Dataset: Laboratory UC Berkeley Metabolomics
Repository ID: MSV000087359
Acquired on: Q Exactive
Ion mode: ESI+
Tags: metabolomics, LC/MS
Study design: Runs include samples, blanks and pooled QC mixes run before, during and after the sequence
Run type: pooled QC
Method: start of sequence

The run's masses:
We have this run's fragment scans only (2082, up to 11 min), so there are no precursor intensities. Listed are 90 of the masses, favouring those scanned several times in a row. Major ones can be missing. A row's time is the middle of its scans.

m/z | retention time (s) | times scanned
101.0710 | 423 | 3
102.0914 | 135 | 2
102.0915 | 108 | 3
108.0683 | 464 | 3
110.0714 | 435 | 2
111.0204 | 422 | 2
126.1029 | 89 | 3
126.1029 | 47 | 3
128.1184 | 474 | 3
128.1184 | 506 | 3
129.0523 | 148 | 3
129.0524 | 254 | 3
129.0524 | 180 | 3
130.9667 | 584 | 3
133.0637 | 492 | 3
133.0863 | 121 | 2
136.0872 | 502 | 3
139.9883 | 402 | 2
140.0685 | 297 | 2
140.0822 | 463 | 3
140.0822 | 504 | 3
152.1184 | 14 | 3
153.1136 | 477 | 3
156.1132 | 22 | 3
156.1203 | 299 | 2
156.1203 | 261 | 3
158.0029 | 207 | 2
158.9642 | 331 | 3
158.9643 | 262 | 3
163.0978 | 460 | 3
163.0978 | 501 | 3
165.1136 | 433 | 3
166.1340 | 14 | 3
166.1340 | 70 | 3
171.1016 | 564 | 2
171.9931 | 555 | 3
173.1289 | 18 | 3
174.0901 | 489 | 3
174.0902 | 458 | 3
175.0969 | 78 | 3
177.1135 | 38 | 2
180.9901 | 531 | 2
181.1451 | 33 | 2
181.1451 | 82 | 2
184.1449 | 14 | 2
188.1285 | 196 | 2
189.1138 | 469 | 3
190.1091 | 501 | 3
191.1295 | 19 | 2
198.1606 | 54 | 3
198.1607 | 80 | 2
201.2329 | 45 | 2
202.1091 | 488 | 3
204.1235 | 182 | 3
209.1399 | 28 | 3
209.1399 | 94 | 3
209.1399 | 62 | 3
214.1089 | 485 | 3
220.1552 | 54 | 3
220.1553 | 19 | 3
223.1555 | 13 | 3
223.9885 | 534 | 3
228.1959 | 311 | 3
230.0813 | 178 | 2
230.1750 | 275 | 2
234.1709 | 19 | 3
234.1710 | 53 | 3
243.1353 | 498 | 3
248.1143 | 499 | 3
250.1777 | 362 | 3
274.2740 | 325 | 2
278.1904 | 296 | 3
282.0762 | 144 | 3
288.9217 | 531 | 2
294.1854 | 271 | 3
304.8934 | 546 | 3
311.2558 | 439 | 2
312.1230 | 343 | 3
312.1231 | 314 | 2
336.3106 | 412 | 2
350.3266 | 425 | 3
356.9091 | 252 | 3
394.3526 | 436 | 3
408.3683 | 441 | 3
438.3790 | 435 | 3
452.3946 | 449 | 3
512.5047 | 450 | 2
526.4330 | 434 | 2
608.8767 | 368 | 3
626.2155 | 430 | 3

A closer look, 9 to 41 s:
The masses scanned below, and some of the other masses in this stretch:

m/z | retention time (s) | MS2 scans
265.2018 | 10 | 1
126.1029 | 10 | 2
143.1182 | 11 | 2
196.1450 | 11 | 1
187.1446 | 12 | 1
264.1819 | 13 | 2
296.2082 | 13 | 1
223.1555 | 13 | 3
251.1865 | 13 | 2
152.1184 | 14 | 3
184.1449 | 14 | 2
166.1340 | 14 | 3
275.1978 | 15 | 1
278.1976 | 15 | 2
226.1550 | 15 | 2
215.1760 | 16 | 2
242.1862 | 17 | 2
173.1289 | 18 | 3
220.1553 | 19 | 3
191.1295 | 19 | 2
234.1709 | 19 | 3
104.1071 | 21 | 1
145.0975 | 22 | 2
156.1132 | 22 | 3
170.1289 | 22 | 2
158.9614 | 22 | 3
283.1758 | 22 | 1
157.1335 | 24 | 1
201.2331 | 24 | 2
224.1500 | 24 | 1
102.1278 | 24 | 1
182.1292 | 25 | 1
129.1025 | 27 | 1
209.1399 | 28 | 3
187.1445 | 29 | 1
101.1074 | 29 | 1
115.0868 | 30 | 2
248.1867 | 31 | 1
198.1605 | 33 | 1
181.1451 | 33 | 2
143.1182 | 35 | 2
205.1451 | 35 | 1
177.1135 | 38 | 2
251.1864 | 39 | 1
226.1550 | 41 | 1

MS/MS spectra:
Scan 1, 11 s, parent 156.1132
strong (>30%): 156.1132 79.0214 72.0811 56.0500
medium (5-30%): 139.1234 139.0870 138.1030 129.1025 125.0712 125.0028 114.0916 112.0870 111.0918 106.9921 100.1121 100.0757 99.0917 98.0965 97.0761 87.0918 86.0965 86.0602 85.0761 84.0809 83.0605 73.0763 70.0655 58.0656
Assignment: C7H14N3O+; most likely C7H13N3O as [M+H]+. No structure assigned. Estimated probability 0.78.
Peaks:
m/z 56.0500 C3H6N+
m/z 58.0656 C3H8N+ (C4H6N2O lost)
m/z 70.0655 C4H8N+ (C3H6N2O lost)
m/z 72.0811 C4H10N+ (C3H4N2O lost)
m/z 73.0763 C3H9N2+ (C4H5NO lost)
m/z 83.0605 C4H7N2+ (C3H7NO lost)
m/z 84.0809 C5H10N+ (C2H4N2O lost)
m/z 85.0761 C4H9N2+ (C3H5NO lost)
m/z 86.0602 C4H8NO+ (C3H6N2 lost)
m/z 86.0965 C5H12N+ (C2H2N2O lost)
m/z 87.0918 C4H11N2+ (C3H3NO lost)
m/z 97.0761 C5H9N2+ (C2H5NO lost)
m/z 98.0965 C6H12N+ (CH2N2O lost)
m/z 99.0917 C5H11N2+ (C2H3NO lost)
m/z 100.0757 C5H10NO+ (C2H4N2 lost)
m/z 100.1121 C6H14N+ (CN2O lost)
m/z 111.0918 C6H11N2+ (CH3NO lost)
m/z 112.0870 C5H10N3+ (C2H4O lost)
m/z 114.0916 C6H12NO+ (CH2N2 lost)
m/z 125.0712 C6H9N2O+ (CH5N lost)
m/z 129.1025 C6H13N2O+ (HCN lost)
m/z 138.1030 C7H12N3+ (H2O lost)
m/z 139.0870 C7H11N2O+ (NH3 lost)
m/z 156.1132 precursor

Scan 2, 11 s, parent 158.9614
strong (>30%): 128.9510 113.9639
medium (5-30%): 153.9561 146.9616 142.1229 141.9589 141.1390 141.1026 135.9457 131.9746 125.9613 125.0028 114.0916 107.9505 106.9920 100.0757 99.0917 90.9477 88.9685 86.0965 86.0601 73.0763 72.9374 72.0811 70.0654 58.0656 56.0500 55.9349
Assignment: Likely salt cluster ion. Estimated probability 0.80.

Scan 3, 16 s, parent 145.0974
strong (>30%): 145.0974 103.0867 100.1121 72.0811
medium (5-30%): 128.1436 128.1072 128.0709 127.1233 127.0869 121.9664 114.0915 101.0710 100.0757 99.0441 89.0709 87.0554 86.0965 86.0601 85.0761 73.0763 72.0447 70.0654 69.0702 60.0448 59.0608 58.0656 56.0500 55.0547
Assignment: C6H13N2O2+; most likely C6H12N2O2 as [M+H]+. No structure assigned. Estimated probability 0.85.
Peaks:
m/z 55.0547 C4H7+ (C2H6N2O2 lost)
m/z 56.0500 C3H6N+ (C3H7NO2 lost)
m/z 58.0656 C3H8N+ (C3H5NO2 lost)
m/z 59.0608 C2H7N2+ (C4H6O2 lost)
m/z 60.0448 C2H6NO+ (C4H7NO lost)
m/z 69.0702 C5H9+ (CH4N2O2 lost)
m/z 70.0654 C4H8N+ (C2H5NO2 lost)
m/z 72.0447 C3H6NO+ (C3H7NO lost)
m/z 72.0811 C4H10N+ (C2H3NO2 lost)
m/z 73.0763 C3H9N2+ (C3H4O2 lost)
m/z 85.0761 C4H9N2+ (C2H4O2 lost)
m/z 86.0601 C4H8NO+ (C2H5NO lost)
m/z 86.0965 C5H12N+ (CHNO2 lost)
m/z 87.0554 C3H7N2O+ (C3H6O lost)
m/z 89.0709 C3H9N2O+ (C3H4O lost)
m/z 99.0441 C5H7O2+ (CH6N2 lost)
m/z 100.0757 C5H10NO+ (CH3NO lost)
m/z 101.0710 C4H9N2O+ (C2H4O lost)
m/z 103.0867 C4H11N2O+ (C2H2O lost)
m/z 127.0869 C6H11N2O+ (H2O lost)
m/z 128.0709 C6H10NO2+ (NH3 lost)
m/z 145.0974 precursor

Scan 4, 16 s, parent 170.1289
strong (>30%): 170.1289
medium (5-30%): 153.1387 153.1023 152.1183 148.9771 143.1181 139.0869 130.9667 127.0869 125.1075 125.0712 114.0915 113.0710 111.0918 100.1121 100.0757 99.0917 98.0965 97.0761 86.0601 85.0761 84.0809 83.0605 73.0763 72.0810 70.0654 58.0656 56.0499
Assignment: Ion formula C8H16N3O+; adduct and structure open. Estimated probability 0.97.
Peaks:
m/z 56.0499 C3H6N+
m/z 58.0656 C3H8N+
m/z 70.0654 C4H8N+
m/z 72.0810 C4H10N+ (C4H6N2O lost)
m/z 73.0763 C3H9N2+ (C5H7NO lost)
m/z 83.0605 C4H7N2+ (C4H9NO lost)
m/z 84.0809 C5H10N+ (C3H6N2O lost)
m/z 85.0761 C4H9N2+ (C4H7NO lost)
m/z 86.0601 C4H8NO+ (C4H8N2 lost)
m/z 97.0761 C5H9N2+ (C3H7NO lost)
m/z 98.0965 C6H12N+ (C2H4N2O lost)
m/z 99.0917 C5H11N2+ (C3H5NO lost)
m/z 100.0757 C5H10NO+ (C3H6N2 lost)
m/z 100.1121 C6H14N+ (C2H2N2O lost)
m/z 111.0918 C6H11N2+ (C2H5NO lost)
m/z 113.0710 C5H9N2O+ (C3H7N lost)
m/z 114.0915 C6H12NO+ (C2H4N2 lost)
m/z 125.0712 C6H9N2O+ (C2H7N lost)
m/z 125.1075 C7H13N2+ (CH3NO lost)
m/z 127.0869 C6H11N2O+ (C2H5N lost)
m/z 139.0869 C7H11N2O+ (CH5N lost)
m/z 143.1181 C7H15N2O+ (HCN lost)
m/z 152.1183 C8H14N3+ (H2O lost)
m/z 153.1023 C8H13N2O+ (NH3 lost)
m/z 170.1289 precursor

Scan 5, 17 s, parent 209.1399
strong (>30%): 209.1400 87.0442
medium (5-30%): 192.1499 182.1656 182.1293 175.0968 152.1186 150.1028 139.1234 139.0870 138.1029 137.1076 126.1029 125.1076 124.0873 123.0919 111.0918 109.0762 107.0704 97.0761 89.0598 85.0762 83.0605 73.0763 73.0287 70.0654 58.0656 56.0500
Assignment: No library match. No formula scored well. Mass differences fit HCN to 182.1293. By mass alone: 152.1186 C8H14N3+, 150.1028 C8H12N3+, 139.1234 C8H15N2+, 139.0870 C7H11N2O+, 138.1029 C7H12N3+, 137.1076 C8H13N2+, 126.1029 C6H12N3+, 125.1076 C7H13N2+, 124.0873 C6H10N3+, 123.0919 C7H11N2+, 111.0918 C6H11N2+, 109.0762 C6H9N2+, 107.0704 C4H11O3+, 97.0761 C5H9N2+, 89.0598 C4H9O2+, 85.0762 C4H9N2+, 83.0605 C4H7N2+, 73.0763 C3H9N2+, 70.0654 C4H8N+, 58.0656 C3H8N+, 56.0500 C3H6N+. Possible markers: 89.0598 (polyethylene glycol unit), 70.0654 (proline immonium).

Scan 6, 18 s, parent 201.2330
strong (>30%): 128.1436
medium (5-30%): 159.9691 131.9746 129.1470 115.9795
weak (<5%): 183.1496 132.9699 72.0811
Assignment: Tentative composition C12H29N2+. Estimated probability 0.51.
Peaks:
m/z 72.0811 C4H10N+
m/z 128.1436 C8H18N+ (C4H11N lost)

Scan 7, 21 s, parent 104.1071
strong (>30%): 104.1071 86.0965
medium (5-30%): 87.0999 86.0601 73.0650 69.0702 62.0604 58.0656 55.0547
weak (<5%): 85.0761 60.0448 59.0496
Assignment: Ion formula C5H14NO+; adduct and structure open. Estimated probability 1.00.
Peaks:
m/z 55.0547 C4H7+
m/z 58.0656 C3H8N+ (C2H6O lost)
m/z 62.0604 C2H8NO+ (C3H6 lost)
m/z 69.0702 C5H9+ (H2O + NH3 lost)
m/z 73.0650 C4H9O+ (CH5N lost)
m/z 86.0965 C5H12N+ (H2O lost)
m/z 104.1071 precursor

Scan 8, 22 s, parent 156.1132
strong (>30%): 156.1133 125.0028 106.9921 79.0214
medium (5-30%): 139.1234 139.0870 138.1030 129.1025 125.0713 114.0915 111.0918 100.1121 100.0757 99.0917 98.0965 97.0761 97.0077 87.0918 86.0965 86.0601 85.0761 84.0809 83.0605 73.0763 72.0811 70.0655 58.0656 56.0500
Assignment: C7H14N3O+; most likely C7H13N3O as [M+H]+. No structure assigned. Estimated probability 0.79.
Peaks:
m/z 56.0500 C3H6N+
m/z 58.0656 C3H8N+ (C4H6N2O lost)
m/z 70.0655 C4H8N+ (C3H6N2O lost)
m/z 72.0811 C4H10N+ (C3H4N2O lost)
m/z 73.0763 C3H9N2+ (C4H5NO lost)
m/z 83.0605 C4H7N2+ (C3H7NO lost)
m/z 84.0809 C5H10N+ (C2H4N2O lost)
m/z 85.0761 C4H9N2+ (C3H5NO lost)
m/z 86.0601 C4H8NO+ (C3H6N2 lost)
m/z 86.0965 C5H12N+ (C2H2N2O lost)
m/z 87.0918 C4H11N2+ (C3H3NO lost)
m/z 97.0761 C5H9N2+ (C2H5NO lost)
m/z 98.0965 C6H12N+ (CH2N2O lost)
m/z 99.0917 C5H11N2+ (C2H3NO lost)
m/z 100.0757 C5H10NO+ (C2H4N2 lost)
m/z 100.1121 C6H14N+ (CN2O lost)
m/z 111.0918 C6H11N2+ (CH3NO lost)
m/z 114.0915 C6H12NO+ (CH2N2 lost)
m/z 125.0713 C6H9N2O+ (CH5N lost)
m/z 129.1025 C6H13N2O+ (HCN lost)
m/z 138.1030 C7H12N3+ (H2O lost)
m/z 139.0870 C7H11N2O+ (NH3 lost)
m/z 156.1133 precursor

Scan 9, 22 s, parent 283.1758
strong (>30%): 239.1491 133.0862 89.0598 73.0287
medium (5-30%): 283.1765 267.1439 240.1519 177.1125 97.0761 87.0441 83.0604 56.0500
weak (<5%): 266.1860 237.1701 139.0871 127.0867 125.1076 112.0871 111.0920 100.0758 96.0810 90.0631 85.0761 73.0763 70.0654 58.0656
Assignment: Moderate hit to Hexaethylene glycol, OCCOCCOCCOCCOCCOCCO; C12H26O7 as [M+H]+. The formula is firmer than the structure. Belongs to Organooxygen compounds.
Peaks:
m/z 87.0441 C4H7O2+
m/z 89.0598 C4H9O2+
m/z 133.0862 C6H13O3+
m/z 177.1125 C8H17O4+
m/z 239.1491 C10H23O6+ (C2H4O lost)
m/z 283.1765 precursor

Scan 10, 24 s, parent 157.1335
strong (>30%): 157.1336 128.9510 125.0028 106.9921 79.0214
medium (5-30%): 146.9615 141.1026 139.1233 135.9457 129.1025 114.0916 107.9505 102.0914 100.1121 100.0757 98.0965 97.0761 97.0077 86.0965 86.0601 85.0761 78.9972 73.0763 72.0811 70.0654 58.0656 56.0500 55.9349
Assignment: C8H17N2O+; most likely C8H16N2O as [M+H]+. No structure assigned.

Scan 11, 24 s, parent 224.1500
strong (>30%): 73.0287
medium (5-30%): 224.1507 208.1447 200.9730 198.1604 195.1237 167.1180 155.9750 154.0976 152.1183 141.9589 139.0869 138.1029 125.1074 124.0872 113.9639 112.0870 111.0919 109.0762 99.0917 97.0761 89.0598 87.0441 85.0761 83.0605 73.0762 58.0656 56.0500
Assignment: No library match. Formula candidates: C9H22NO5+, score 0.12. By mass alone: 167.1180 C9H15N2O+, 154.0976 C7H12N3O+, 152.1183 C8H14N3+, 139.0869 C7H11N2O+, 138.1029 C7H12N3+, 125.1074 C7H13N2+, 124.0872 C6H10N3+, 112.0870 C5H10N3+, 111.0919 C6H11N2+, 109.0762 C6H9N2+, 99.0917 C5H11N2+, 97.0761 C5H9N2+, 89.0598 C4H9O2+, 85.0761 C4H9N2+, 83.0605 C4H7N2+, 73.0762 C3H9N2+, 58.0656 C3H8N+. Possible markers: 89.0598 (polyethylene glycol unit).

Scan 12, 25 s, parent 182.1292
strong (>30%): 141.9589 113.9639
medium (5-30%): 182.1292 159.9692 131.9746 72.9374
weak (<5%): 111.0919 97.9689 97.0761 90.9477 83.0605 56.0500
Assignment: Tentative composition C9H16N3O+. This spectrum alone may not be enough to confirm it. Some main peaks are unassigned, so the spectrum may be mixed.

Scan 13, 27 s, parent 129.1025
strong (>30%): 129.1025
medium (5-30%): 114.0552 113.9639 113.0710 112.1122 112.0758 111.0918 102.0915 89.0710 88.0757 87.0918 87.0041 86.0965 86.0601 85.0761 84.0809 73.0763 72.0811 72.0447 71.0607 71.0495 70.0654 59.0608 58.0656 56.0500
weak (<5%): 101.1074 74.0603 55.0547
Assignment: Ion formula C6H13N2O+; adduct and structure open. Estimated probability 0.99.
Peaks:
m/z 55.0547 C4H7+ (C2H6N2O lost)
m/z 56.0500 C3H6N+ (C3H7NO lost)
m/z 58.0656 C3H8N+ (C3H5NO lost)
m/z 59.0608 C2H7N2+ (C4H6O lost)
m/z 70.0654 C4H8N+ (C2H5NO lost)
m/z 71.0495 C4H7O+ (C2H6N2 lost)
m/z 71.0607 C3H7N2+ (C3H6O lost)
m/z 72.0447 C3H6NO+ (C3H7N lost)
m/z 72.0811 C4H10N+ (C2H3NO lost)
m/z 73.0763 C3H9N2+ (C3H4O lost)
m/z 74.0603 C3H8NO+ (C3H5N lost)
m/z 84.0809 C5H10N+ (CH3NO lost)
m/z 85.0761 C4H9N2+ (C2H4O lost)
m/z 86.0601 C4H8NO+ (C2H5N lost)
m/z 86.0965 C5H12N+ (HNCO lost)
m/z 87.0918 C4H11N2+ (C2H2O lost)
m/z 88.0757 C4H10NO+ (C2H3N lost)
m/z 89.0710 C3H9N2O+ (C3H4 lost)
m/z 101.1074 C5H13N2+ (CO lost)
m/z 102.0915 C5H12NO+ (HCN lost)
m/z 111.0918 C6H11N2+ (H2O lost)
m/z 112.0758 C6H10NO+ (NH3 lost)
m/z 113.0710 C5H9N2O+ (CH4 lost)
m/z 129.1025 precursor

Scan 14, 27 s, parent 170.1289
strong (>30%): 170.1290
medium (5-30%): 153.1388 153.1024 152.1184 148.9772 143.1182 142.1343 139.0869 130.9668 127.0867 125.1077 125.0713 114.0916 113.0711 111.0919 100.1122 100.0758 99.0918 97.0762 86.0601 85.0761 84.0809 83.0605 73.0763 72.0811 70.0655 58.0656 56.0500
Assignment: Ion formula C8H16N3O+; adduct and structure open. Estimated probability 0.97.
Peaks:
m/z 56.0500 C3H6N+
m/z 58.0656 C3H8N+
m/z 70.0655 C4H8N+
m/z 72.0811 C4H10N+ (C4H6N2O lost)
m/z 73.0763 C3H9N2+ (C5H7NO lost)
m/z 83.0605 C4H7N2+ (C4H9NO lost)
m/z 84.0809 C5H10N+ (C3H6N2O lost)
m/z 85.0761 C4H9N2+ (C4H7NO lost)
m/z 86.0601 C4H8NO+ (C4H8N2 lost)
m/z 97.0762 C5H9N2+ (C3H7NO lost)
m/z 99.0918 C5H11N2+ (C3H5NO lost)
m/z 100.0758 C5H10NO+ (C3H6N2 lost)
m/z 100.1122 C6H14N+ (C2H2N2O lost)
m/z 111.0919 C6H11N2+ (C2H5NO lost)
m/z 113.0711 C5H9N2O+ (C3H7N lost)
m/z 114.0916 C6H12NO+ (C2H4N2 lost)
m/z 125.0713 C6H9N2O+ (C2H7N lost)
m/z 125.1077 C7H13N2+ (CH3NO lost)
m/z 127.0867 C6H11N2O+ (C2H5N lost)
m/z 139.0869 C7H11N2O+ (CH5N lost)
m/z 142.1343 C7H16N3+ (CO lost)
m/z 143.1182 C7H15N2O+ (HCN lost)
m/z 152.1184 C8H14N3+ (H2O lost)
m/z 153.1024 C8H13N2O+ (NH3 lost)
m/z 170.1290 precursor

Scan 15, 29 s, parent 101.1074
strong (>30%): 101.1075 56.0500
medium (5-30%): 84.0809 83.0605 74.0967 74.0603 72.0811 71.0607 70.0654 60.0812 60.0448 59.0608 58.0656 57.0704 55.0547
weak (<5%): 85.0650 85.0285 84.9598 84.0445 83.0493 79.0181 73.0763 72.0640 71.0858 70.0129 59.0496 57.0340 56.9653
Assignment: C5H13N2+; most likely C5H12N2 as [M+H]+. No structure assigned. Estimated probability 0.86.
Peaks:
m/z 55.0547 C4H7+ (CH6N2 lost)
m/z 56.0500 C3H6N+ (C2H7N lost)
m/z 57.0704 C4H9+ (CH4N2 lost)
m/z 58.0656 C3H8N+ (C2H5N lost)
m/z 59.0608 C2H7N2+ (C3H6 lost)
m/z 60.0812 C3H10N+ (C2H3N lost)
m/z 70.0654 C4H8N+ (CH5N lost)
m/z 71.0607 C3H7N2+ (C2H6 lost)
m/z 72.0811 C4H10N+ (CH3N lost)
m/z 74.0967 C4H12N+ (HCN lost)
m/z 84.0809 C5H10N+ (NH3 lost)
m/z 101.1075 precursor

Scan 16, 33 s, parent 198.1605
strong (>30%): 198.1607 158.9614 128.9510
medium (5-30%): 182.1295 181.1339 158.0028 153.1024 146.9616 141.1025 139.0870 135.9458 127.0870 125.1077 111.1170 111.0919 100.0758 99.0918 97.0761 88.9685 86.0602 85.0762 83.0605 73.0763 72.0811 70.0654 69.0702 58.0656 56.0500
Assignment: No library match. No formula scored well. Mass differences fit NH3 to 181.1339, C2H7N to 153.1024, C3H9N to 139.0870. By mass alone: 153.1024 C8H13N2O+, 141.1025 C7H13N2O+, 139.0870 C7H11N2O+, 127.0870 C6H11N2O+, 125.1077 C7H13N2+, 111.1170 C8H15+, 111.0919 C6H11N2+, 100.0758 C5H10NO+, 99.0918 C5H11N2+, 97.0761 C5H9N2+, 86.0602 C4H8NO+, 85.0762 C4H9N2+, 83.0605 C4H7N2+, 73.0763 C3H9N2+, 72.0811 C4H10N+, 70.0654 C4H8N+, 69.0702 C5H9+, 58.0656 C3H8N+, 56.0500 C3H6N+. Possible markers: 70.0654 (proline immonium).

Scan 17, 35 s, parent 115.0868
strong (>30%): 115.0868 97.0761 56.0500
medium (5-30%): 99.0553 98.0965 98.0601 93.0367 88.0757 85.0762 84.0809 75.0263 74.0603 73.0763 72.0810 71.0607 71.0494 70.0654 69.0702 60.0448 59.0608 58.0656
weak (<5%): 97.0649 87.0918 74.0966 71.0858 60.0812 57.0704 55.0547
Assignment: Ion formula C5H11N2O+; adduct and structure open. Estimated probability 1.00.
Peaks:
m/z 55.0547 C4H7+ (CH4N2O lost)
m/z 56.0500 C3H6N+ (C2H5NO lost)
m/z 57.0704 C4H9+ (CH2N2O lost)
m/z 58.0656 C3H8N+ (C2H3NO lost)
m/z 59.0608 C2H7N2+ (C3H4O lost)
m/z 60.0448 C2H6NO+ (C3H5N lost)
m/z 60.0812 C3H10N+ (C2HNO lost)
m/z 70.0654 C4H8N+ (CH3NO lost)
m/z 71.0494 C4H7O+ (CH4N2 lost)
m/z 71.0607 C3H7N2+ (C2H4O lost)
m/z 72.0810 C4H10N+ (HNCO lost)
m/z 73.0763 C3H9N2+ (C2H2O lost)
m/z 74.0603 C3H8NO+ (C2H3N lost)
m/z 85.0762 C4H9N2+ (CH2O lost)
m/z 87.0918 C4H11N2+ (CO lost)
m/z 88.0757 C4H10NO+ (HCN lost)
m/z 97.0761 C5H9N2+ (H2O lost)
m/z 98.0601 C5H8NO+ (NH3 lost)
m/z 99.0553 C4H7N2O+ (CH4 lost)
m/z 115.0868 precursor

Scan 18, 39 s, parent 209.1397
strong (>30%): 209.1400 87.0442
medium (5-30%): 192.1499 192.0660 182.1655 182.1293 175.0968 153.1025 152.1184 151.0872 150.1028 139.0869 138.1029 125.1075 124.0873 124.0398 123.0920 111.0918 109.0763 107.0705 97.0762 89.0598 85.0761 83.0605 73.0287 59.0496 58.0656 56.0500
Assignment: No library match. No formula scored well. Mass differences fit HCN to 182.1293. By mass alone: 153.1025 C8H13N2O+, 152.1184 C8H14N3+, 151.0872 C8H11N2O+, 150.1028 C8H12N3+, 139.0869 C7H11N2O+, 138.1029 C7H12N3+, 125.1075 C7H13N2+, 124.0873 C6H10N3+, 123.0920 C7H11N2+, 111.0918 C6H11N2+, 109.0763 C6H9N2+, 107.0705 C4H11O3+, 97.0762 C5H9N2+, 89.0598 C4H9O2+, 85.0761 C4H9N2+, 83.0605 C4H7N2+, 59.0496 C3H7O+, 58.0656 C3H8N+, 56.0500 C3H6N+. Possible markers: 89.0598 (polyethylene glycol unit).

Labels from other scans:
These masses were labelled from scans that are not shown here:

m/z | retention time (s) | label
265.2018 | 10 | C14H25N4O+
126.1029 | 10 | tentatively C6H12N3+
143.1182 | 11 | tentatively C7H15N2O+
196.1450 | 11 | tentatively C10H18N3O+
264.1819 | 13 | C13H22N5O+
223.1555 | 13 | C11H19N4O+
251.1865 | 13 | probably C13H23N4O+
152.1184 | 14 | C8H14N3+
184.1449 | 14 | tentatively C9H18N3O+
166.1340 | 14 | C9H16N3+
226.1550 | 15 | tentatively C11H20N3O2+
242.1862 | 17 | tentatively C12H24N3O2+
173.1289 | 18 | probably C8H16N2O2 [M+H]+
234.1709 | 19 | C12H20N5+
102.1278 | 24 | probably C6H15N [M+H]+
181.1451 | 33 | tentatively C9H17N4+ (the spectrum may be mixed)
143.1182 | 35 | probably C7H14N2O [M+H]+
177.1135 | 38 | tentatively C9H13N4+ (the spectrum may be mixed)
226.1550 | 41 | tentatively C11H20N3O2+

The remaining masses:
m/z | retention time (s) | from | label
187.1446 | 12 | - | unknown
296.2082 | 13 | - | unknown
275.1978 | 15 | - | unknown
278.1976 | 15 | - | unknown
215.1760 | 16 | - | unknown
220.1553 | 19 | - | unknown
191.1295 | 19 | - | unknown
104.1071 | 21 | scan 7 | C5H14NO+
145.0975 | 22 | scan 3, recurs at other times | probably C6H12N2O2 [M+H]+ (perhaps background, or a peak's tail)
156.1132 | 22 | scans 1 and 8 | probably C7H13N3O [M+H]+
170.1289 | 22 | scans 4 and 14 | C8H16N3O+
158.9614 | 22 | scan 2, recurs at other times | probably a salt cluster ion (perhaps background, or a peak's tail)
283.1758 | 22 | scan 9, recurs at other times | tentatively Hexaethylene glycol or an isomer, C12H26O7 [M+H]+, usually a lab contaminant (perhaps background, or a peak's tail)
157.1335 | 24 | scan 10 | probably C8H16N2O [M+H]+
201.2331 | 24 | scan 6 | tentatively C12H29N2+
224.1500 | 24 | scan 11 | unknown
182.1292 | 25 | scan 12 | tentatively C9H16N3O+ (the spectrum may be mixed)
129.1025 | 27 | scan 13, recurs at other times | C6H13N2O+ (perhaps background, or a peak's tail)
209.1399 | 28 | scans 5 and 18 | unknown
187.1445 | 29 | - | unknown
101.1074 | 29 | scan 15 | probably C5H12N2 [M+H]+
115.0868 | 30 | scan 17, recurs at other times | C5H11N2O+ (perhaps background, or a peak's tail)
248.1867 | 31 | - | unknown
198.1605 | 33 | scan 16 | unknown
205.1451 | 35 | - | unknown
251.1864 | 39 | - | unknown